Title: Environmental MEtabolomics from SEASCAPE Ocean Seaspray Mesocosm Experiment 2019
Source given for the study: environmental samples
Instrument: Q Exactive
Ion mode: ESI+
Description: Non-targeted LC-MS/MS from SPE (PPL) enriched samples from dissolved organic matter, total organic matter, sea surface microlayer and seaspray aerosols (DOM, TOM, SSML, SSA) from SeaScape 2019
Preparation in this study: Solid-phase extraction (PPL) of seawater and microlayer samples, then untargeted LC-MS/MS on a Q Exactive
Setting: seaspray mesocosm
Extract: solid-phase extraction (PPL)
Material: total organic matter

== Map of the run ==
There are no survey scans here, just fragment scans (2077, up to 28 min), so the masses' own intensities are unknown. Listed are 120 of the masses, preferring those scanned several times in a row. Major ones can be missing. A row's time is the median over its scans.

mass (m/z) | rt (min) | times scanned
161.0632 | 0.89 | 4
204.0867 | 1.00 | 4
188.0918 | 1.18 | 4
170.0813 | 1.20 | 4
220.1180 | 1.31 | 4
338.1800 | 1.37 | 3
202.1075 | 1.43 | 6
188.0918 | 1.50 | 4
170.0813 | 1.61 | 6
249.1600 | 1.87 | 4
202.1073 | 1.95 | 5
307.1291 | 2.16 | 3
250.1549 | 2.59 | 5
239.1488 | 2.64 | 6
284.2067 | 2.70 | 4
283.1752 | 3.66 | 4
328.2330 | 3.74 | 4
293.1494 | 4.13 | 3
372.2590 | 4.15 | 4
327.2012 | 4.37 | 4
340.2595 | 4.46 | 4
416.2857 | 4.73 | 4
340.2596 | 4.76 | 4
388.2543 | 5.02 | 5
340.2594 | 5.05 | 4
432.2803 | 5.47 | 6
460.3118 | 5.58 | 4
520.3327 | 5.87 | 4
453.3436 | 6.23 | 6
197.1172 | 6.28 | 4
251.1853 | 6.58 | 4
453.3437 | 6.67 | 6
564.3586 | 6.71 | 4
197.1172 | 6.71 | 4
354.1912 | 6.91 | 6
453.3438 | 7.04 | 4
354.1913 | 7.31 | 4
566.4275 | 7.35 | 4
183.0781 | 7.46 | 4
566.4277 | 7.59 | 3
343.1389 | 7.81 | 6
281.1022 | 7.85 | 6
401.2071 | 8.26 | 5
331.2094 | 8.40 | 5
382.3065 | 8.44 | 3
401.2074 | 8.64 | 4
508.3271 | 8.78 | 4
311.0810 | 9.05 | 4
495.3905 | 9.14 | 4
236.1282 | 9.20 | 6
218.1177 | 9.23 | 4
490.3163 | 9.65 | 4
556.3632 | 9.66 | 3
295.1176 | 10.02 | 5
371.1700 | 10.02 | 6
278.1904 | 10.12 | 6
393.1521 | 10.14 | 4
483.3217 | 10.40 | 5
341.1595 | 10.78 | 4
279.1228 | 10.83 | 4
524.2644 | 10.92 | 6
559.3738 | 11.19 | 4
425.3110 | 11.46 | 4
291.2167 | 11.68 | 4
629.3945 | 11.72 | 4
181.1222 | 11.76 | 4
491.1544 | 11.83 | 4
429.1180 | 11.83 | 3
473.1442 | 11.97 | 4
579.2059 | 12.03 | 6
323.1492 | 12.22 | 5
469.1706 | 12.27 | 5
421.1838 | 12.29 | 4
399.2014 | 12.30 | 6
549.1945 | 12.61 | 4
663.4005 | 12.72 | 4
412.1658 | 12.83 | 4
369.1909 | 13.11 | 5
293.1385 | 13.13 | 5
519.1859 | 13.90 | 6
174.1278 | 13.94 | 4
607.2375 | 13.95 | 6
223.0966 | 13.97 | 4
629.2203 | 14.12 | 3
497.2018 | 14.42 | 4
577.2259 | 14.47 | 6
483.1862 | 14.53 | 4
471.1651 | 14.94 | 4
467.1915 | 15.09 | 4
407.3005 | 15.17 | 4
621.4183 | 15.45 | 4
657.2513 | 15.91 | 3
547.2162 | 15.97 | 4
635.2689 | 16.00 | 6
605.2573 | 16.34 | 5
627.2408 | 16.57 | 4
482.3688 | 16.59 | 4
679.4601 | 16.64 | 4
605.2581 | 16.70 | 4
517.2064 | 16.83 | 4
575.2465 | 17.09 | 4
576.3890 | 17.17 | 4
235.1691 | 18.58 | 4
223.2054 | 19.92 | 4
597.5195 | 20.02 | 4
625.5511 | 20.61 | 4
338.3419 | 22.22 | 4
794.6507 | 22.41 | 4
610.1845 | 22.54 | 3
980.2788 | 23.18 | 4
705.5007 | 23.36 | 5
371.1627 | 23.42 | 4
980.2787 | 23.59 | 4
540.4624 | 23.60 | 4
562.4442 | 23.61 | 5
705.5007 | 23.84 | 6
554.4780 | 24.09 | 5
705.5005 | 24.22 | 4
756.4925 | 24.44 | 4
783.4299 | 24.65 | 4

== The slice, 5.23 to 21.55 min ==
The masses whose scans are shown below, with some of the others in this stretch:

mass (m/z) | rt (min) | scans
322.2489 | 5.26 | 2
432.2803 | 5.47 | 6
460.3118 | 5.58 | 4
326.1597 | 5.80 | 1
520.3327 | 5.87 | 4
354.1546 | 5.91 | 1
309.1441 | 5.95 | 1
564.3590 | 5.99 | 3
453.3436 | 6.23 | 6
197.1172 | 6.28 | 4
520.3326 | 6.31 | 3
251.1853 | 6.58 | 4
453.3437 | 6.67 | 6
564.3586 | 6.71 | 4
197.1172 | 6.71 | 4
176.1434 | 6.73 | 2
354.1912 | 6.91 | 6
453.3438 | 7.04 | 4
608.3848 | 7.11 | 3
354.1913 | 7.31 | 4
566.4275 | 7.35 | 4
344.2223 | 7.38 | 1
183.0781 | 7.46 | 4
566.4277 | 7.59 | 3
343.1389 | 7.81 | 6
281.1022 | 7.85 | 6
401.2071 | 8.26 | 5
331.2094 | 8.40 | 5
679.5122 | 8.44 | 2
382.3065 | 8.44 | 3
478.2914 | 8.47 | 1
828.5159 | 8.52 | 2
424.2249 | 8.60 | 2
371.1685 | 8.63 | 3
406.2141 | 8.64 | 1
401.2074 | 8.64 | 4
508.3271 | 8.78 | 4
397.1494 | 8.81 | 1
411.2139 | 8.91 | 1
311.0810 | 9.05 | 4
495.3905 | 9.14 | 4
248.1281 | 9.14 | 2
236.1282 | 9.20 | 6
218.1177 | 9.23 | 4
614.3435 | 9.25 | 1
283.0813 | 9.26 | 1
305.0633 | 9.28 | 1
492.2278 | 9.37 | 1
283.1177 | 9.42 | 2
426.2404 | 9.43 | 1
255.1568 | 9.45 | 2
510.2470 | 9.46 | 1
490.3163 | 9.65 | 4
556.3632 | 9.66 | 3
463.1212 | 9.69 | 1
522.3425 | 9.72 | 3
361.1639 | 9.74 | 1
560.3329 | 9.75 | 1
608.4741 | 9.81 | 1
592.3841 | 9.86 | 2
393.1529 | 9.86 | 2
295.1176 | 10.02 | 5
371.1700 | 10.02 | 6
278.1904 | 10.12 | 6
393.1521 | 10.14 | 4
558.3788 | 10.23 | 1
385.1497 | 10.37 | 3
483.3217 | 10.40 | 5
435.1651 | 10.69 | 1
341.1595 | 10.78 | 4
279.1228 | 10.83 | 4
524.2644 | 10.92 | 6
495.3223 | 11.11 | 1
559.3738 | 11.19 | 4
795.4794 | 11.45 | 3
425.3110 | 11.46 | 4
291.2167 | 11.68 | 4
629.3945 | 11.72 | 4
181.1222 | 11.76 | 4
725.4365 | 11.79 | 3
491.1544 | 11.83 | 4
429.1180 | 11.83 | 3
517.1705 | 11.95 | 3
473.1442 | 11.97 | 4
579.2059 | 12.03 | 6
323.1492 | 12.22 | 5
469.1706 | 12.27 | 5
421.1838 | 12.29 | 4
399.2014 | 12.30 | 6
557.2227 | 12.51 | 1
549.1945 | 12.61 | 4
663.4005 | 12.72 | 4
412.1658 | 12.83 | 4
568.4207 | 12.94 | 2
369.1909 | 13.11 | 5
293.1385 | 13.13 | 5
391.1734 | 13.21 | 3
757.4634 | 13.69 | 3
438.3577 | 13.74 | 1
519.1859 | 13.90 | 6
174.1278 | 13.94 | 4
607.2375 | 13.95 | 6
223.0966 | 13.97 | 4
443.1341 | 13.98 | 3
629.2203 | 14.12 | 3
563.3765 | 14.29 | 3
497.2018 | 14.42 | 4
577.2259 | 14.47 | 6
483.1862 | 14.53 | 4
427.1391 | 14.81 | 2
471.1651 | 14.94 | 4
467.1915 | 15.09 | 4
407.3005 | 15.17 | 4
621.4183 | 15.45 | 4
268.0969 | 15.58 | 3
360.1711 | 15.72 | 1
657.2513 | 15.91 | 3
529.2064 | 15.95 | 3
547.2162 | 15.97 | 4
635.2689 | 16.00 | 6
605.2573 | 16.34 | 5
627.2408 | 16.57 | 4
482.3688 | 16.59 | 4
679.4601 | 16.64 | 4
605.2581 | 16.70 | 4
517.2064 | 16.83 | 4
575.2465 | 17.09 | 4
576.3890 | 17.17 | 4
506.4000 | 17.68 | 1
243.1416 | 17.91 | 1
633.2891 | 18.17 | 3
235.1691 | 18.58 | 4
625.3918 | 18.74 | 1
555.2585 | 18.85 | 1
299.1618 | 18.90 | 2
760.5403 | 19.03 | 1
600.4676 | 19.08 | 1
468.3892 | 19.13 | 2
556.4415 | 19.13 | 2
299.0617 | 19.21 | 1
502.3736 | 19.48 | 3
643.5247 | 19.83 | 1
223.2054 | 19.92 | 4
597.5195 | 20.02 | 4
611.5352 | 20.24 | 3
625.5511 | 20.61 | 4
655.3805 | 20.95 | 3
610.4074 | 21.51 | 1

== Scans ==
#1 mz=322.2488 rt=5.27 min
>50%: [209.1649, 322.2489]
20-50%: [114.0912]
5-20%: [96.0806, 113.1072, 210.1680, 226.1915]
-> Best ion formula, uncertain: C18H32N3O2+. (p = 0.83).
Peaks:
- 322.2489: precursor
- 226.1915: C12H24N3O+ (loss of C6H8O)
- 209.1649: C12H21N2O+
- 114.0912: C6H12NO+
- 113.1072: C6H13N2+
- 96.0806: C6H10N+

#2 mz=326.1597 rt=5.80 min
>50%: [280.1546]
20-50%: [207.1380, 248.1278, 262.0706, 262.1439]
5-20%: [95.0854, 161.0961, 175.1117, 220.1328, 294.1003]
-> Likely formula C16H23NO6 ([M+H]+, ion C16H24NO6+). (p = 0.95).
Chance of each structure for C16H23NO6 [M+H]+:
- COC(=O)CC1C(C(C)=CC=CC(C)C(=O)O)CNC1C(=O)O (in silico) (0.09)
- CC(=CC=CC(C)(C)C(=O)O)C1CNC(C(=O)O)C1CC(=O)O (0.06)
- COC(=O)C(C)C=CC=C(C)C1CNC(C(=O)O)C1CC(=O)O (in silico) (0.03)
- something else (0.82)
Peaks:
- 280.1546: C15H22NO4+ (loss of CH2O2)
- 262.1439: C15H20NO3+ (loss of CH2O2 + H2O)
- 248.1278: C14H18NO3+ (loss of C2H6O3)
- 220.1328: C13H18NO2+
- 207.1380: C13H19O2+
- 175.1117: C12H15O+
- 161.0961: C11H13O+
- 95.0854: C7H11+

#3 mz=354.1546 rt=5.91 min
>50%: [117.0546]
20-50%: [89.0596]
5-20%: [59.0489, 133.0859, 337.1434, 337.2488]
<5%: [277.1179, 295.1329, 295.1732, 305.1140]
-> Likely formula C17H20O7 ([M+NH4]+, ion C17H24NO7+). (p = 0.72).
Chance of each structure for C17H20O7 [M+NH4]+:
- Yomogiartemin, C=C1C(=O)OC2C1C(OC(C)=O)CC(C)(O)C13OC1C1OC1(C)C23 (0.21)
- 3-epi-Dihydroscandenolide, CC(=O)OC1CC2OC2(C)CC2OC(=O)C(C)C2C2C=C1C(=O)O2 (0.06)
- something else (0.73)
Peaks:
- 133.0859: C6H13O3+
- 117.0546: C5H9O3+
- 89.0596: C4H9O2+
- 59.0489: C3H7O+

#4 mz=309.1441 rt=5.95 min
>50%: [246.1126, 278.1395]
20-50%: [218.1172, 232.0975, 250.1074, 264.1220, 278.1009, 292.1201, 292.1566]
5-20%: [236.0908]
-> Best ion formula, uncertain: C15H21N2O5+. (p = 0.83).
Peaks:
- 264.1220: C14H18NO4+ (loss of CH3NO)
- 250.1074: C13H16NO4+ (loss of C2H5NO)
- 246.1126: C14H16NO3+ (loss of CH5NO2)
- 236.0908: C12H14NO4+ (loss of C3H7NO)
- 232.0975: C13H14NO3+ (loss of C2H7NO2)
- 218.1172: C13H16NO2+ (loss of C2H5NO3)

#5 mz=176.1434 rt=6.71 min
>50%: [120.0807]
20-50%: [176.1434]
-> Ion formula C12H18N+; adduct and structure open. (p = 0.98).
Peaks:
- 176.1434: precursor
- 120.0807: C8H10N+ (loss of C4H8)

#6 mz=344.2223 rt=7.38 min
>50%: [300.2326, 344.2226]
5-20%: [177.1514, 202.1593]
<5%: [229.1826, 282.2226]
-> Likely formula C21H29NO3 ([M+H]+, ion C21H30NO3+). (p = 0.72).
Peaks:
- 344.2226: precursor
- 300.2326: C20H30NO+ (loss of CO2)
- 202.1593: C14H20N+
- 177.1514: C12H19N+•

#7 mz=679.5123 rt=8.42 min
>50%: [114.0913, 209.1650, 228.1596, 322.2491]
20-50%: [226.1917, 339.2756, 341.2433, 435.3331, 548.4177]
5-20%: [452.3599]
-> Best ion formula, uncertain: C36H67N6O6+. A better scan would help confirm this. (p = 0.77).
Peaks:
- 548.4177: C30H54N5O4+
- 452.3599: C24H46N5O3+
- 435.3331: C24H43N4O3+
- 341.2433: C18H33N2O4+
- 339.2756: C18H35N4O2+
- 322.2491: C18H32N3O2+
- 228.1596: C12H22NO3+
- 226.1917: C12H24N3O+
- 209.1650: C12H21N2O+
- 114.0913: C6H12NO+

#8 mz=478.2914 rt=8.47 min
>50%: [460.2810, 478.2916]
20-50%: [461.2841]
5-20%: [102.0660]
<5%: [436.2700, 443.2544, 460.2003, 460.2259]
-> Likely formula C25H39N3O6 ([M+H]+, ion C25H40N3O6+). (p = 0.87).
Peaks:
- 478.2916: precursor
- 460.2810: C25H38N3O5+ (loss of H2O)
- 443.2544: C25H35N2O5+ (loss of H2O + NH3)
- 436.2700: C24H38NO6+ (loss of CH2N2)
- 102.0660: C3H8N3O+

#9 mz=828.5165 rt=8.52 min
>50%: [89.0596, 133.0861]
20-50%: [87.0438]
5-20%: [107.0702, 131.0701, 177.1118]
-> Tentatively OCCOCCOCCOCCOCCOCCOCCOCCOCCOCCOCCOCCOCCOCCOCCOCCOCCOCCO (C36H74O19, [M+NH4]+). (p = 0.69).
Chance of each structure for C36H74O19 [M+NH4]+:
- OCCOCCOCCOCCOCCOCCOCCOCCOCCOCCOCCOCCOCCOCCOCCOCCOCCOCCO (0.69)
- something else (0.31)
Peaks:
- 177.1118: C8H17O4+
- 133.0861: C6H13O3+
- 131.0701: C6H11O3+
- 107.0702: C4H11O3+
- 89.0596: C4H9O2+
- 87.0438: C4H7O2+

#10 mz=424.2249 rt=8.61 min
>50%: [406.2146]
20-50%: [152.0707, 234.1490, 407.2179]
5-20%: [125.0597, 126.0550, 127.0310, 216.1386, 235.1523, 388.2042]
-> Likely formula C23H34ClNO4 ([M+H]+, ion C23H35ClNO4+). (p = 0.90).
Peaks:
- 406.2146: C23H33ClNO3+ (loss of H2O)
- 388.2042: C23H31ClNO2+ (loss of 2 H2O)
- 234.1490: C14H20NO2+
- 216.1386: C14H18NO+
- 152.0707: C8H10NO2+
- 127.0310: C7H8Cl+
- 126.0550: C6H8NO2+
- 125.0597: C7H9O2+

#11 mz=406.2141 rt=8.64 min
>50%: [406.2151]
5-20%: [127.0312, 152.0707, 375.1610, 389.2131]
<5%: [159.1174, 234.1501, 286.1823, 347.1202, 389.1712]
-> Best ion formula, uncertain: C23H33ClNO3+. Another ion of the same compound would help confirm this.

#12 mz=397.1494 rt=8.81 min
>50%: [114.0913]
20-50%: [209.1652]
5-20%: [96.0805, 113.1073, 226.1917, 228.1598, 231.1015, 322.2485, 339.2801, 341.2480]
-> By mass alone: 114.0913 C6H12NO+, 113.1073 C6H13N2+, 96.0805 C6H10N+. No confident formula. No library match.

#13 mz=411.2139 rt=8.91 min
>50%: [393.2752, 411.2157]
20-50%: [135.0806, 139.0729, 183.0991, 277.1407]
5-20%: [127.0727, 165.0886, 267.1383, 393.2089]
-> Likely formula C21H26N6O3 ([M+H]+, ion C21H27N6O3+). A better scan would help confirm this. (p = 0.81).
Chance of each structure for C21H26N6O3 [M+H]+:
- CC(C)(c1ccc(O)cc1)c1ccc(OCC(O)CNc2nc(N)nc(N)n2)cc1 (in silico) (0.17)
- something else (0.83)
Peaks:
- 411.2157: precursor
- 277.1407: C12H17N6O2+
- 183.0991: C6H11N6O+
- 165.0886: C6H9N6+
- 135.0806: C9H11O+

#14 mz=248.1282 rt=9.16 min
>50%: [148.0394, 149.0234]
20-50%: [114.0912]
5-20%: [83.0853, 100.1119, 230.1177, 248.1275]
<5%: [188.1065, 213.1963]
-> [M+H]+ of C14H17NO3, probably 2-(cyclohexylcarbamoyl)benzoic acid, O=C(O)c1ccccc1C(=O)NC1CCCCC1. (p = 0.74). Class: Benzene and substituted derivatives.
Chance of each structure for C14H17NO3 [M+H]+:
- 2-(cyclohexylcarbamoyl)benzoic acid, O=C(O)c1ccccc1C(=O)NC1CCCCC1 (0.74)
- something else (0.26)
Peaks:
- 248.1275: precursor
- 230.1177: C14H16NO2+ (loss of H2O)
- 188.1065: C12H14NO+ (loss of C2H4O2)
- 149.0234: C8H5O3+ (piece *C(=O)c1ccccc1C(=O)O)
- 148.0394: C8H6NO2+
- 114.0912: C6H12NO+
- 100.1119: C6H14N+ (piece *NC1CCCCC1)
- 83.0853: C6H11+ (piece *C1CCCCC1)

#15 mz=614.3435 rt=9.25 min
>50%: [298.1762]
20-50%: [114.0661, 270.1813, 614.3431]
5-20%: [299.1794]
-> Tentative formulas, best first: C33H48N3O8+, score 0.59. If right, neutral C33H47N3O8, [M+H]+. Under C33H48N3O8+: peaks explained: 298.1762 C14H24N3O4+, 270.1813 C13H24N3O3+, 114.0661 C4H8N3O+. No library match.

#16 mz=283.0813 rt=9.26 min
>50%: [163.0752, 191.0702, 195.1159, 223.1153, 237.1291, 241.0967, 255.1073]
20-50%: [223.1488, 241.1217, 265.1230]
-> Reads as calcium adduct ion (CaC8H18N3O4Na+). (p = 0.55)

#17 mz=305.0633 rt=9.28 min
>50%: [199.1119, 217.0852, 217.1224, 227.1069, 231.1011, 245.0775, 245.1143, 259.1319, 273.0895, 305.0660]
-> Ion formula C13H14NaO7+; adduct and structure open. Another ion of the same compound would help confirm this.

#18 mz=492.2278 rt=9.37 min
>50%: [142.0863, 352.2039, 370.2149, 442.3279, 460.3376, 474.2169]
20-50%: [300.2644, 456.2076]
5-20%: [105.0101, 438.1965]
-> Mass differences fit H2O to 474.2169, 2 H2O to 456.2076, 3 H2O to 438.1965. By mass alone: 142.0863 C7H12NO2+. No confident formula. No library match.

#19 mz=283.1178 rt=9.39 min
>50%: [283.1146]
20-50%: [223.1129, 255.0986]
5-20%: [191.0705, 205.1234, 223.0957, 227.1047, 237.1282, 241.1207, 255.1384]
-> Best ion formula, uncertain: C14H19O6+.

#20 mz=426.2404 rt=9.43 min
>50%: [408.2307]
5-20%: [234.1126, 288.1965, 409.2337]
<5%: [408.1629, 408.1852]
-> Tentatively CC(=CCC1CCCC2(CCCC2C(C)C=CC(O)C=C(Cl)CCO)N1)C(=O)O (C23H36ClNO4, [M+H]+). (p = 0.52).
Chance of each structure for C23H36ClNO4 [M+H]+:
- CC(=CCC1CCCC2(CCCC2C(C)C=CC(O)C=C(Cl)CCO)N1)C(=O)O (0.52)
- something else (0.48)
Peaks:
- 408.2307: C23H35ClNO3+ (loss of H2O)
- 288.1965: C18H26NO2+
- 234.1126: C13H16NO3+

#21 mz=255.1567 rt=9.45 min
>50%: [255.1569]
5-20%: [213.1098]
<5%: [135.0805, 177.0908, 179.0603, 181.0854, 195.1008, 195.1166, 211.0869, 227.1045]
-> Mass differences fit C3H6 to 213.1098. No confident formula. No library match.

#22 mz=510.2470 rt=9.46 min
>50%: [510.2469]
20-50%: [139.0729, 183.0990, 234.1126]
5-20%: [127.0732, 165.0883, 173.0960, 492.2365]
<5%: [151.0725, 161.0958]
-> Best ion formula, uncertain: C25H32N7O5+. (p = 0.58).
Chance of each structure for C25H31N7O5 [M+H]+:
- CC(C)(c1ccc(OCC(O)CNc2nc(N)nc(N)n2)cc1)c1ccc(OCC2CNC(=O)O2)cc1 (in silico) (0.19)
- something else (0.81)
Peaks:
- 510.2469: precursor
- 492.2365: C25H30N7O4+ (loss of H2O)
- 234.1126: C13H16NO3+
- 183.0990: C6H11N6O+
- 173.0960: C12H13O+
- 165.0883: C6H9N6+
- 161.0958: C11H13O+

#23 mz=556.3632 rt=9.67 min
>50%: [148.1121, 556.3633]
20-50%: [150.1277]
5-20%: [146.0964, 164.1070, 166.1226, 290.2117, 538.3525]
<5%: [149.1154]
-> The ion is best explained as C33H50NO6+.
Peaks:
- 556.3633: precursor
- 538.3525: C33H48NO5+ (loss of H2O)
- 290.2117: C18H28NO2+
- 166.1226: C10H16NO+
- 164.1070: C10H14NO+
- 150.1277: C10H16N+
- 148.1121: C10H14N+
- 146.0964: C10H12N+

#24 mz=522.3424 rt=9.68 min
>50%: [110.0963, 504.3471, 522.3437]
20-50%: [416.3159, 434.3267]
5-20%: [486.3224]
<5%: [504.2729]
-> Likely formula C29H47NO7 ([M+H]+, ion C29H48NO7+). A better scan would help confirm this. (p = 0.80).
Peaks:
- 522.3437: precursor
- 486.3224: C29H44NO5+ (loss of 2 H2O)
- 434.3267: C26H44NO4+ (loss of C3H4O3)
- 416.3159: C26H42NO3+
- 110.0963: C7H12N+

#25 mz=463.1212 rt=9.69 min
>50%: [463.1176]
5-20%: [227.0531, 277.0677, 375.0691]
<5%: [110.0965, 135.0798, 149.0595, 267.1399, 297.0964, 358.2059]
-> By mass alone: 110.0965 C7H12N+. No confident formula. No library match.

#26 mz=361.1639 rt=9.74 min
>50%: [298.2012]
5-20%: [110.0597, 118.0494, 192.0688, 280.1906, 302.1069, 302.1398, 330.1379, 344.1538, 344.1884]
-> By mass alone: 118.0494 C4H8NO3+, 110.0597 C6H8NO+. No confident formula. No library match.

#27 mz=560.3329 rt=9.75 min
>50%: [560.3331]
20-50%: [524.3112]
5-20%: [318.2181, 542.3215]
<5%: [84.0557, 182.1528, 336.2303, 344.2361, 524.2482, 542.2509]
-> Best ion formula, uncertain: C30H46N3O7+. (p = 0.70).
Peaks:
- 560.3331: precursor
- 542.3215: C30H44N3O6+ (loss of H2O)
- 524.3112: C30H42N3O5+ (loss of 2 H2O)
- 336.2303: C20H32O4+•
- 318.2181: C18H28N3O2+
- 84.0557: C3H6N3+

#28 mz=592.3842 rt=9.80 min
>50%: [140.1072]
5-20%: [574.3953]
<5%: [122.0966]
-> Best ion formula, uncertain: C33H54NO8+. A better scan would help confirm this. (p = 0.89).
Peaks:
- 140.1072: C8H14NO+
- 122.0966: C8H12N+

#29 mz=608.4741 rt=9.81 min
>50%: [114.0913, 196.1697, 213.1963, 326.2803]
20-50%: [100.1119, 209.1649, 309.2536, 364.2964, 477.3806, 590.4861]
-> Likely formula C33H61N5O5 ([M+H]+, ion C33H62N5O5+). A better scan would help confirm this. (p = 0.70).
Peaks:
- 477.3806: C27H49N4O3+
- 364.2964: C21H38N3O2+
- 326.2803: C18H36N3O2+
- 309.2536: C18H33N2O2+
- 213.1963: C12H25N2O+
- 209.1649: C12H21N2O+
- 196.1697: C12H22NO+
- 114.0913: C6H12NO+
- 100.1119: C6H14N+

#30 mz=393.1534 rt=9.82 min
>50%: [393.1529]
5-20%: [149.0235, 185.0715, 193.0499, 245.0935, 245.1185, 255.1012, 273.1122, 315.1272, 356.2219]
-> Best ion formula, uncertain: C18H26NaO8+. A better scan would help confirm this.

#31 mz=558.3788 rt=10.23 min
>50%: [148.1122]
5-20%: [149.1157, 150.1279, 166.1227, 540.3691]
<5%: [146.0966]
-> Formula only (level 4): ion C33H52NO6+; adduct uncertain.
Peaks:
- 540.3691: C33H50NO5+ (loss of H2O)
- 166.1227: C10H16NO+
- 150.1279: C10H16N+
- 148.1122: C10H14N+
- 146.0966: C10H12N+

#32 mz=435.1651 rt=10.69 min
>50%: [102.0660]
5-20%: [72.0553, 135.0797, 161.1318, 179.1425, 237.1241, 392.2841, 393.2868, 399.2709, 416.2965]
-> By mass alone: 161.1318 C12H17+, 102.0660 C3H8N3O+, 72.0553 C2H6N3+. No confident formula. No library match.

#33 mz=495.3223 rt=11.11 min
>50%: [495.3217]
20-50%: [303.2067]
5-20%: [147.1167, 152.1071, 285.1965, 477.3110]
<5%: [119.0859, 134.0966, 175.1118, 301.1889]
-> Ion formula C30H43N2O4+; adduct and structure open. (p = 0.97).
Peaks:
- 495.3217: precursor
- 477.3110: C30H41N2O3+ (loss of H2O)
- 303.2067: C18H27N2O2+
- 285.1965: C18H25N2O+
- 175.1118: C12H15O+
- 152.1071: C9H14NO+
- 147.1167: C11H15+
- 134.0966: C9H12N+
- 119.0859: C9H11+

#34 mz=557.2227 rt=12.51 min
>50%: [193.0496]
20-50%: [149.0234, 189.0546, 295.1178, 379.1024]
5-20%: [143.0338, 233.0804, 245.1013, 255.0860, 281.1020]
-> Best ion formula, uncertain: C26H37O13+. (p = 0.67).
Peaks:
- 379.1024: C18H19O9+
- 295.1178: C15H19O6+
- 281.1020: C14H17O6+
- 255.0860: C12H15O6+
- 245.1013: C11H17O6+
- 233.0804: C13H13O4+
- 193.0496: C10H9O4+
- 189.0546: C11H9O3+
- 149.0234: C8H5O3+
- 143.0338: C6H7O4+

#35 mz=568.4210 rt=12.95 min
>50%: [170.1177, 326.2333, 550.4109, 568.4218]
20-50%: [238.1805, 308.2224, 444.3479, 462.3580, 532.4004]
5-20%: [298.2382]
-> Ion formula C32H58NO7+; adduct and structure open. (p = 0.99).
Peaks:
- 568.4218: precursor
- 550.4109: C32H56NO6+ (loss of H2O)
- 532.4004: C32H54NO5+ (loss of 2 H2O)
- 462.3580: C28H48NO4+
- 326.2333: C18H32NO4+
- 308.2224: C18H30NO3+
- 298.2382: C17H32NO3+
- 238.1805: C14H24NO2+
- 170.1177: C9H16NO2+

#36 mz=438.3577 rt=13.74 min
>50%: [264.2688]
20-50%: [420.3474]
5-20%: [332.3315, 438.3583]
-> Ion formula C26H48NO4+; adduct and structure open. (p = 1.00).
Peaks:
- 438.3583: precursor
- 420.3474: C26H46NO3+ (loss of H2O)
- 332.3315: C23H42N+
- 264.2688: C18H34N+

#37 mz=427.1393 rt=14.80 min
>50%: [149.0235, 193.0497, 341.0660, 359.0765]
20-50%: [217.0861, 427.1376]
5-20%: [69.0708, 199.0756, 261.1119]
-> Likely formula C23H22O8 ([M+H]+, ion C23H23O8+). (p = 0.81).
Peaks:
- 427.1376: precursor
- 359.0765: C18H15O8+ (loss of C5H8)
- 341.0660: C18H13O7+ (loss of C5H10O)
- 261.1119: C15H17O4+
- 217.0861: C13H13O3+
- 199.0756: C13H11O2+
- 193.0497: C10H9O4+
- 149.0235: C8H5O3+
- 69.0708: C5H9+

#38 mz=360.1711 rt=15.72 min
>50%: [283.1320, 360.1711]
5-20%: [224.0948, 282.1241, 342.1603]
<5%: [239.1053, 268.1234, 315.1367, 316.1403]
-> Best ion formula, uncertain: C22H22N3O2+. (p = 0.51).
Peaks:
- 360.1711: precursor
- 342.1603: C22H20N3O+ (loss of H2O)
- 283.1320: C16H17N3O2+•
- 282.1241: C16H16N3O2+ (loss of C6H6)
- 224.0948: C14H12N2O+•

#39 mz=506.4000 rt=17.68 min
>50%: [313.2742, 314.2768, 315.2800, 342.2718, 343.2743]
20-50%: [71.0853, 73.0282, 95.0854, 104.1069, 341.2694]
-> By mass alone: 104.1069 C5H14NO+, 95.0854 C7H11+, 73.0282 C3H5O2+, 71.0853 C5H11+. Possible markers: 104.1069 (choline). No confident formula. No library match.

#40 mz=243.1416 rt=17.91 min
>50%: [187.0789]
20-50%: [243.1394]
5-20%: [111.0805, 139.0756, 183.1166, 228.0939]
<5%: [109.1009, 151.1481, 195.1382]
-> Likely formula C13H22O2S ([M+H]+, ion C13H23O2S+). (p = 0.72).
Peaks:
- 243.1394: precursor
- 195.1382: C12H19O2+ (loss of CH4S)
- 187.0789: C9H15O2S+ (loss of C4H8)
- 151.1481: C11H19+ (loss of C2H4O2S)
- 139.0756: C8H11O2+
- 111.0805: C7H11O+
- 109.1009: C8H13+

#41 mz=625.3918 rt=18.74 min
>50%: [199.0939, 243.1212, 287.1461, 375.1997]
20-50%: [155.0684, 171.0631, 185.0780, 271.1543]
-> Best ion formula, uncertain: C32H58NaO10+. (p = 0.82).
Peaks:
- 375.1997: C16H32NaO8+
- 287.1461: C12H24NaO6+
- 271.1543: C14H23O5+
- 199.0939: C8H16NaO4+
- 185.0780: C7H14NaO4+
- 171.0631: C6H12NaO4+
- 155.0684: C6H12NaO3+

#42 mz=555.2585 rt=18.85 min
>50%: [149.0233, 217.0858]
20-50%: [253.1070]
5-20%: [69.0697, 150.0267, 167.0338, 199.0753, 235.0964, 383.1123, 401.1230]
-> Best ion formula, uncertain: C31H39O9+. Another ion of the same compound would help confirm this. (p = 0.60).
Peaks:
- 401.1230: C21H21O8+
- 383.1123: C21H19O7+
- 253.1070: C13H17O5+
- 235.0964: C13H15O4+
- 217.0858: C13H13O3+
- 199.0753: C13H11O2+
- 167.0338: C8H7O4+
- 149.0233: C8H5O3+
- 69.0697: C5H9+

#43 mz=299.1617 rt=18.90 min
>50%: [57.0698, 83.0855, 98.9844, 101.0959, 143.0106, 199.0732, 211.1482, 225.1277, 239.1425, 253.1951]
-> Best ion formula, uncertain: C12H28O6P+. A better scan would help confirm this.

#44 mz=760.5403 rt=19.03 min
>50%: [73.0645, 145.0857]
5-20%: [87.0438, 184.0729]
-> By mass alone: 145.0857 C7H13O3+, 87.0438 C4H7O2+, 73.0645 C4H9O+. No confident formula. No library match.

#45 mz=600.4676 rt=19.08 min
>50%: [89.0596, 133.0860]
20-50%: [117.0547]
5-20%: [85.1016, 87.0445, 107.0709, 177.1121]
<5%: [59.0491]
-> [M+NH4]+ of C30H62O10; probably Polidocanol, CCCCCCCCCCCCOCCOCCOCCOCCOCCOCCOCCOCCOCCO or a near isomer. (p = 0.84).
Peaks:
- 177.1121: C8H17O4+
- 133.0860: C6H13O3+
- 117.0547: C5H9O3+
- 107.0709: C4H11O3+
- 89.0596: C4H9O2+
- 87.0445: C4H7O2+
- 85.1016: C6H13+
- 59.0491: C3H7O+

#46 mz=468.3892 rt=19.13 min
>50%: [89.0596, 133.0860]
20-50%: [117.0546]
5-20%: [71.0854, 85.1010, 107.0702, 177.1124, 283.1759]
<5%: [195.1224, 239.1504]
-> Likely formula C24H50O7 ([M+NH4]+, ion C24H54NO7+). (p = 0.81).
Chance of each structure for C24H50O7 [M+NH4]+:
- Hexaethylene glycol monododecyl ether, CCCCCCCCCCCCOCCOCCOCCOCCOCCOCCO (0.38)
- CCCCCCCCCCC(C)OCCOCCOCCOCCOCCOCCO (in silico) (0.05)
- something else (0.57)
Peaks:
- 283.1759: C12H27O7+
- 195.1224: C8H19O5+
- 117.0546: C5H9O3+
- 107.0702: C4H11O3+
- 85.1010: C6H13+
- 71.0854: C5H11+

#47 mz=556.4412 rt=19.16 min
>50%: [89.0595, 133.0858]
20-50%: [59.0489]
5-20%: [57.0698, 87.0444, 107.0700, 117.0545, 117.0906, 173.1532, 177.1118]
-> Tentatively Octaethylene glycol monododecyl ether, CCCCCCCCCCCCOCCOCCOCCOCCOCCOCCOCCOCCO or a related isomer (C28H58O9, [M+NH4]+). (p = 0.67).
Peaks:
- 177.1118: C8H17O4+
- 173.1532: C10H21O2+
- 133.0858: C6H13O3+
- 117.0906: C6H13O2+
- 117.0545: C5H9O3+
- 107.0700: C4H11O3+
- 89.0595: C4H9O2+
- 87.0444: C4H7O2+
- 59.0489: C3H7O+
- 57.0698: C4H9+

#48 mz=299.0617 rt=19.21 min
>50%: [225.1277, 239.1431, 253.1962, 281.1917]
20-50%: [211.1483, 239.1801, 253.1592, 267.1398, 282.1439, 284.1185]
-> No confident formula. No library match.

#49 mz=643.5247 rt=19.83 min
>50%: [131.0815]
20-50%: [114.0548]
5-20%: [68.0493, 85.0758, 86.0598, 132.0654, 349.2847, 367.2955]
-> By mass alone: 132.0654 C5H10NO3+, 131.0815 C5H11N2O2+, 114.0548 C5H8NO2+, 86.0598 C4H8NO+, 85.0758 C4H9N2+, 68.0493 C4H6N+. Tentative formulas, best first: C36H71N2O7+, score 0.46. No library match.

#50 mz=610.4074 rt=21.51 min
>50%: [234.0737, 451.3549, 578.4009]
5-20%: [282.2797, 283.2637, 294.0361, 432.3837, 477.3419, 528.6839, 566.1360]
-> No confident formula. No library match.

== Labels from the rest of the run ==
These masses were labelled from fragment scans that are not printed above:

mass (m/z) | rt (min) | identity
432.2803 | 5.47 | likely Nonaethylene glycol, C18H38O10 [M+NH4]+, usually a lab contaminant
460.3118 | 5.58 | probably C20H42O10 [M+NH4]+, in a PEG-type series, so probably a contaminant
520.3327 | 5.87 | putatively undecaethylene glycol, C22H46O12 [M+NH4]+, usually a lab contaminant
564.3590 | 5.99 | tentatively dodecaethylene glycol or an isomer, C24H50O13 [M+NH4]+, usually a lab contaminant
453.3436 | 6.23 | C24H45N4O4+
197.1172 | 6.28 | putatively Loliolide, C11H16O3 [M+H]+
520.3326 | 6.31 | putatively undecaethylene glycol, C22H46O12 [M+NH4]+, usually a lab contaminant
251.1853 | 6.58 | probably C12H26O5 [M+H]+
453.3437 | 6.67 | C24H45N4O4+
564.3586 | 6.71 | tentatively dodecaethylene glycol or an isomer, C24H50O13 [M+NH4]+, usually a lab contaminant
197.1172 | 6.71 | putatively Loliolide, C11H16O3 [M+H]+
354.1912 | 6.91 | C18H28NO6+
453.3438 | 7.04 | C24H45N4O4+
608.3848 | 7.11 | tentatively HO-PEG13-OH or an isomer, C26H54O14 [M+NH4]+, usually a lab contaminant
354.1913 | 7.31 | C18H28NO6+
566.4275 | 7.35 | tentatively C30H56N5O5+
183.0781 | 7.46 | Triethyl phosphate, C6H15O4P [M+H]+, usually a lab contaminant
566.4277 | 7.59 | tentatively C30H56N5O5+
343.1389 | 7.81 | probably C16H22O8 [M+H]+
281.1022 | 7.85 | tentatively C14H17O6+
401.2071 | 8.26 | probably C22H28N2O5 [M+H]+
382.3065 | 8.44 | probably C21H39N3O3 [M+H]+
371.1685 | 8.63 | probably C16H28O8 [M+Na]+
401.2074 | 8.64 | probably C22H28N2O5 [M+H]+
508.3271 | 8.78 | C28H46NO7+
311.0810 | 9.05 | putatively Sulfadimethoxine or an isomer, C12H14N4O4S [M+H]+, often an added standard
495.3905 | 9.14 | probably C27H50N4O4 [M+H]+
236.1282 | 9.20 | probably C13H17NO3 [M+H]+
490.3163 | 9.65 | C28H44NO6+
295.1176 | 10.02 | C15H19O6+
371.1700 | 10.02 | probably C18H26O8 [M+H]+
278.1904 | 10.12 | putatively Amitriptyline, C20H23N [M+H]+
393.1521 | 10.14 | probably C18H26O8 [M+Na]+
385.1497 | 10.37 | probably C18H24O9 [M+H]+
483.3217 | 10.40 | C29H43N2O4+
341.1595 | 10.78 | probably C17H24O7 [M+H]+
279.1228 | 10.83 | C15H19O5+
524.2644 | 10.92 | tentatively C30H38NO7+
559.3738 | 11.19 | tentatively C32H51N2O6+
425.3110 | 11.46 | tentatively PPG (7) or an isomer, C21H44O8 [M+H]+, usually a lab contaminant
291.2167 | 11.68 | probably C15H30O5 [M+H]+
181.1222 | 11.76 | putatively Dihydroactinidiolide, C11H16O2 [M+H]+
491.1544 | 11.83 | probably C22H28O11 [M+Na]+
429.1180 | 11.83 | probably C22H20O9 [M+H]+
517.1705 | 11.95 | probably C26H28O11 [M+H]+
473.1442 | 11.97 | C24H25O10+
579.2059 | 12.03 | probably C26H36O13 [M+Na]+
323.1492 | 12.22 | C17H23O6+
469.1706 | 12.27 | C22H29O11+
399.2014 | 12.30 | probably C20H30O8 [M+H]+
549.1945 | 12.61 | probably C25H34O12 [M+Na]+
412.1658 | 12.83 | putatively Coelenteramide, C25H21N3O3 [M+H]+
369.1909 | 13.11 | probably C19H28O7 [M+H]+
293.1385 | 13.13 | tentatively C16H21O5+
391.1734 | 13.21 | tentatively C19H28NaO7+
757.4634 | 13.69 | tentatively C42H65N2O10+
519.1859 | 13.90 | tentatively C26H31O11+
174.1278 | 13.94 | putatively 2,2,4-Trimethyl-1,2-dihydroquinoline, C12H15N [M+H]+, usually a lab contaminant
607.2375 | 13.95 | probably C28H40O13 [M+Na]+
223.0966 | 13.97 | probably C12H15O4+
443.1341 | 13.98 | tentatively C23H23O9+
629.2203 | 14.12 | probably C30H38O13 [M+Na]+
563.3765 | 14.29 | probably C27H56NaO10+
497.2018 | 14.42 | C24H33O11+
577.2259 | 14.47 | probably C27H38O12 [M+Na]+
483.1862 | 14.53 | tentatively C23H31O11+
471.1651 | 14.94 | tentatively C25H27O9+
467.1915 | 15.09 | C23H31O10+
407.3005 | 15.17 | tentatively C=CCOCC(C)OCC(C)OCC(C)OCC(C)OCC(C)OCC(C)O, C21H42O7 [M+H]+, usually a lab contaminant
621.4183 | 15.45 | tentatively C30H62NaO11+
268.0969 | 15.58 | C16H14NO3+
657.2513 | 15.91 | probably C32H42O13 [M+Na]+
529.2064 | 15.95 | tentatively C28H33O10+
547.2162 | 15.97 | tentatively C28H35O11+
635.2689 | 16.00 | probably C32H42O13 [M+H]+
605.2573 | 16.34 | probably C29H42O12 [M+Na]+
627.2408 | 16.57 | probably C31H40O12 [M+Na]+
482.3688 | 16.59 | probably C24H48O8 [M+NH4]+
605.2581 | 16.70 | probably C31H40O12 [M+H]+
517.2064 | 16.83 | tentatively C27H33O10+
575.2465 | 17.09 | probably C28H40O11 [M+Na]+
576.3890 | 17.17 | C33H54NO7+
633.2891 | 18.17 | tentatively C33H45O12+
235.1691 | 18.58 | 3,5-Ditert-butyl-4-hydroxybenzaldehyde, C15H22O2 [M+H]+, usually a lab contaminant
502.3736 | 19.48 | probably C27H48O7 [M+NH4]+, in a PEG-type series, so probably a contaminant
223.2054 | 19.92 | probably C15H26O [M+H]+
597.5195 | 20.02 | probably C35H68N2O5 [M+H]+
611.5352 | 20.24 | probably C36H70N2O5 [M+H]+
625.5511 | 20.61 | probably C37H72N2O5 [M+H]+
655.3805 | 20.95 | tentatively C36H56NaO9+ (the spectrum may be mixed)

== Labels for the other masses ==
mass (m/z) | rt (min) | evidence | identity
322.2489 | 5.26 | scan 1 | tentatively C18H32N3O2+
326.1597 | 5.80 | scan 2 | probably C16H23NO6 [M+H]+
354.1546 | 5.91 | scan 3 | probably C17H20O7 [M+NH4]+
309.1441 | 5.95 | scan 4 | tentatively C15H21N2O5+
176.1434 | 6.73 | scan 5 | C12H18N+
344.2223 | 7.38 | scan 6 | probably C21H29NO3 [M+H]+
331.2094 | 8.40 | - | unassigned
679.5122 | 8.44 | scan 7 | tentatively C36H67N6O6+
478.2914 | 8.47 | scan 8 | probably C25H39N3O6 [M+H]+
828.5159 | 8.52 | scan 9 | tentatively OCCOCCOCCOCCOCCOCCOCCOCCOCCOCCOCCOCCOCCOCCOCCOCCOCCOCCO, C36H74O19 [M+NH4]+, usually a lab contaminant
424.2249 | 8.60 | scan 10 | probably C23H34ClNO4 [M+H]+
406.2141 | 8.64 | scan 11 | tentatively C23H33ClNO3+
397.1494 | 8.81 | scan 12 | unassigned
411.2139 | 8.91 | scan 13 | probably C21H26N6O3 [M+H]+
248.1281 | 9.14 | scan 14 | likely 2-(cyclohexylcarbamoyl)benzoic acid, C14H17NO3 [M+H]+
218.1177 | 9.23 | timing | probably [M+H-H2O]+ of the molecule that gives 236.1282 (C13H17NO3)
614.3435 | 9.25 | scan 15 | unassigned
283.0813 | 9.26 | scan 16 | probably a calcium adduct ion
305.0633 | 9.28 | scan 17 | probably C13H14NaO7+
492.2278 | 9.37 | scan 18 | unassigned
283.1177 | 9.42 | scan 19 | tentatively C14H19O6+
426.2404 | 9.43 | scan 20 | tentatively CC(=CCC1CCCC2(CCCC2C(C)C=CC(O)C=C(Cl)CCO)N1)C(=O)O, C23H36ClNO4 [M+H]+
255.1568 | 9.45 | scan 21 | unassigned
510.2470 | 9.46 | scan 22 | tentatively C25H32N7O5+
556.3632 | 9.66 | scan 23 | C33H50NO6+
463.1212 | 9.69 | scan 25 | unassigned
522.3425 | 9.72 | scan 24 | probably C29H47NO7 [M+H]+
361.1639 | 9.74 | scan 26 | unassigned
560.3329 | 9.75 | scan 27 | tentatively C30H46N3O7+
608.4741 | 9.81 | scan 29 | probably C33H61N5O5 [M+H]+
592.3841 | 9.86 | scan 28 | tentatively C33H54NO8+
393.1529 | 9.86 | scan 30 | tentatively C18H26NaO8+
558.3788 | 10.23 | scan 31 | C33H52NO6+
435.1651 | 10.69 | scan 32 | unassigned
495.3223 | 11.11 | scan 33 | C30H43N2O4+
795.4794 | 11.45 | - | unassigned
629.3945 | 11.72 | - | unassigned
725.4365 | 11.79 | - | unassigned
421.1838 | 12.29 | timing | probably [M+Na]+ of the molecule that gives 399.2014 (C20H30O8)
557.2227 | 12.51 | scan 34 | tentatively C26H37O13+
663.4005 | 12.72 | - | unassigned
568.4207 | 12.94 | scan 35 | C32H58NO7+
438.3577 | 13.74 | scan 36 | C26H48NO4+
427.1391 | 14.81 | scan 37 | probably C23H22O8 [M+H]+
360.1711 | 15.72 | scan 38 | tentatively C22H22N3O2+
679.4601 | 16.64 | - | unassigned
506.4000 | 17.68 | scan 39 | unassigned
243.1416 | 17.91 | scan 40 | probably C13H22O2S [M+H]+
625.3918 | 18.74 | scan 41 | tentatively C32H58NaO10+
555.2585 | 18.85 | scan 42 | tentatively C31H39O9+
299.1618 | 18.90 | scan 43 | tentatively C12H28O6P+
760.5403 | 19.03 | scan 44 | unassigned
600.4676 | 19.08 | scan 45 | likely Polidocanol or an isomer, C30H62O10 [M+NH4]+, usually a lab contaminant
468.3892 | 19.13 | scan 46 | probably C24H50O7 [M+NH4]+
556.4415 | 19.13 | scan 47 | tentatively Octaethylene glycol monododecyl ether or an isomer, C28H58O9 [M+NH4]+, usually a lab contaminant
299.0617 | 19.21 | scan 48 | unassigned
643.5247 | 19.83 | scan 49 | unassigned
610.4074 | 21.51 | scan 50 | unassigned

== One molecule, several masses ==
- At 9.20 min, 2 masses probably come from one molecule, C13H17NO3: 236.1282 [M+H]+ and 218.1177 [M+H-H2O]+.
- At 12.30 min, 2 masses probably come from one molecule, C20H30O8: 399.2014 [M+H]+ and 421.1838 [M+Na]+.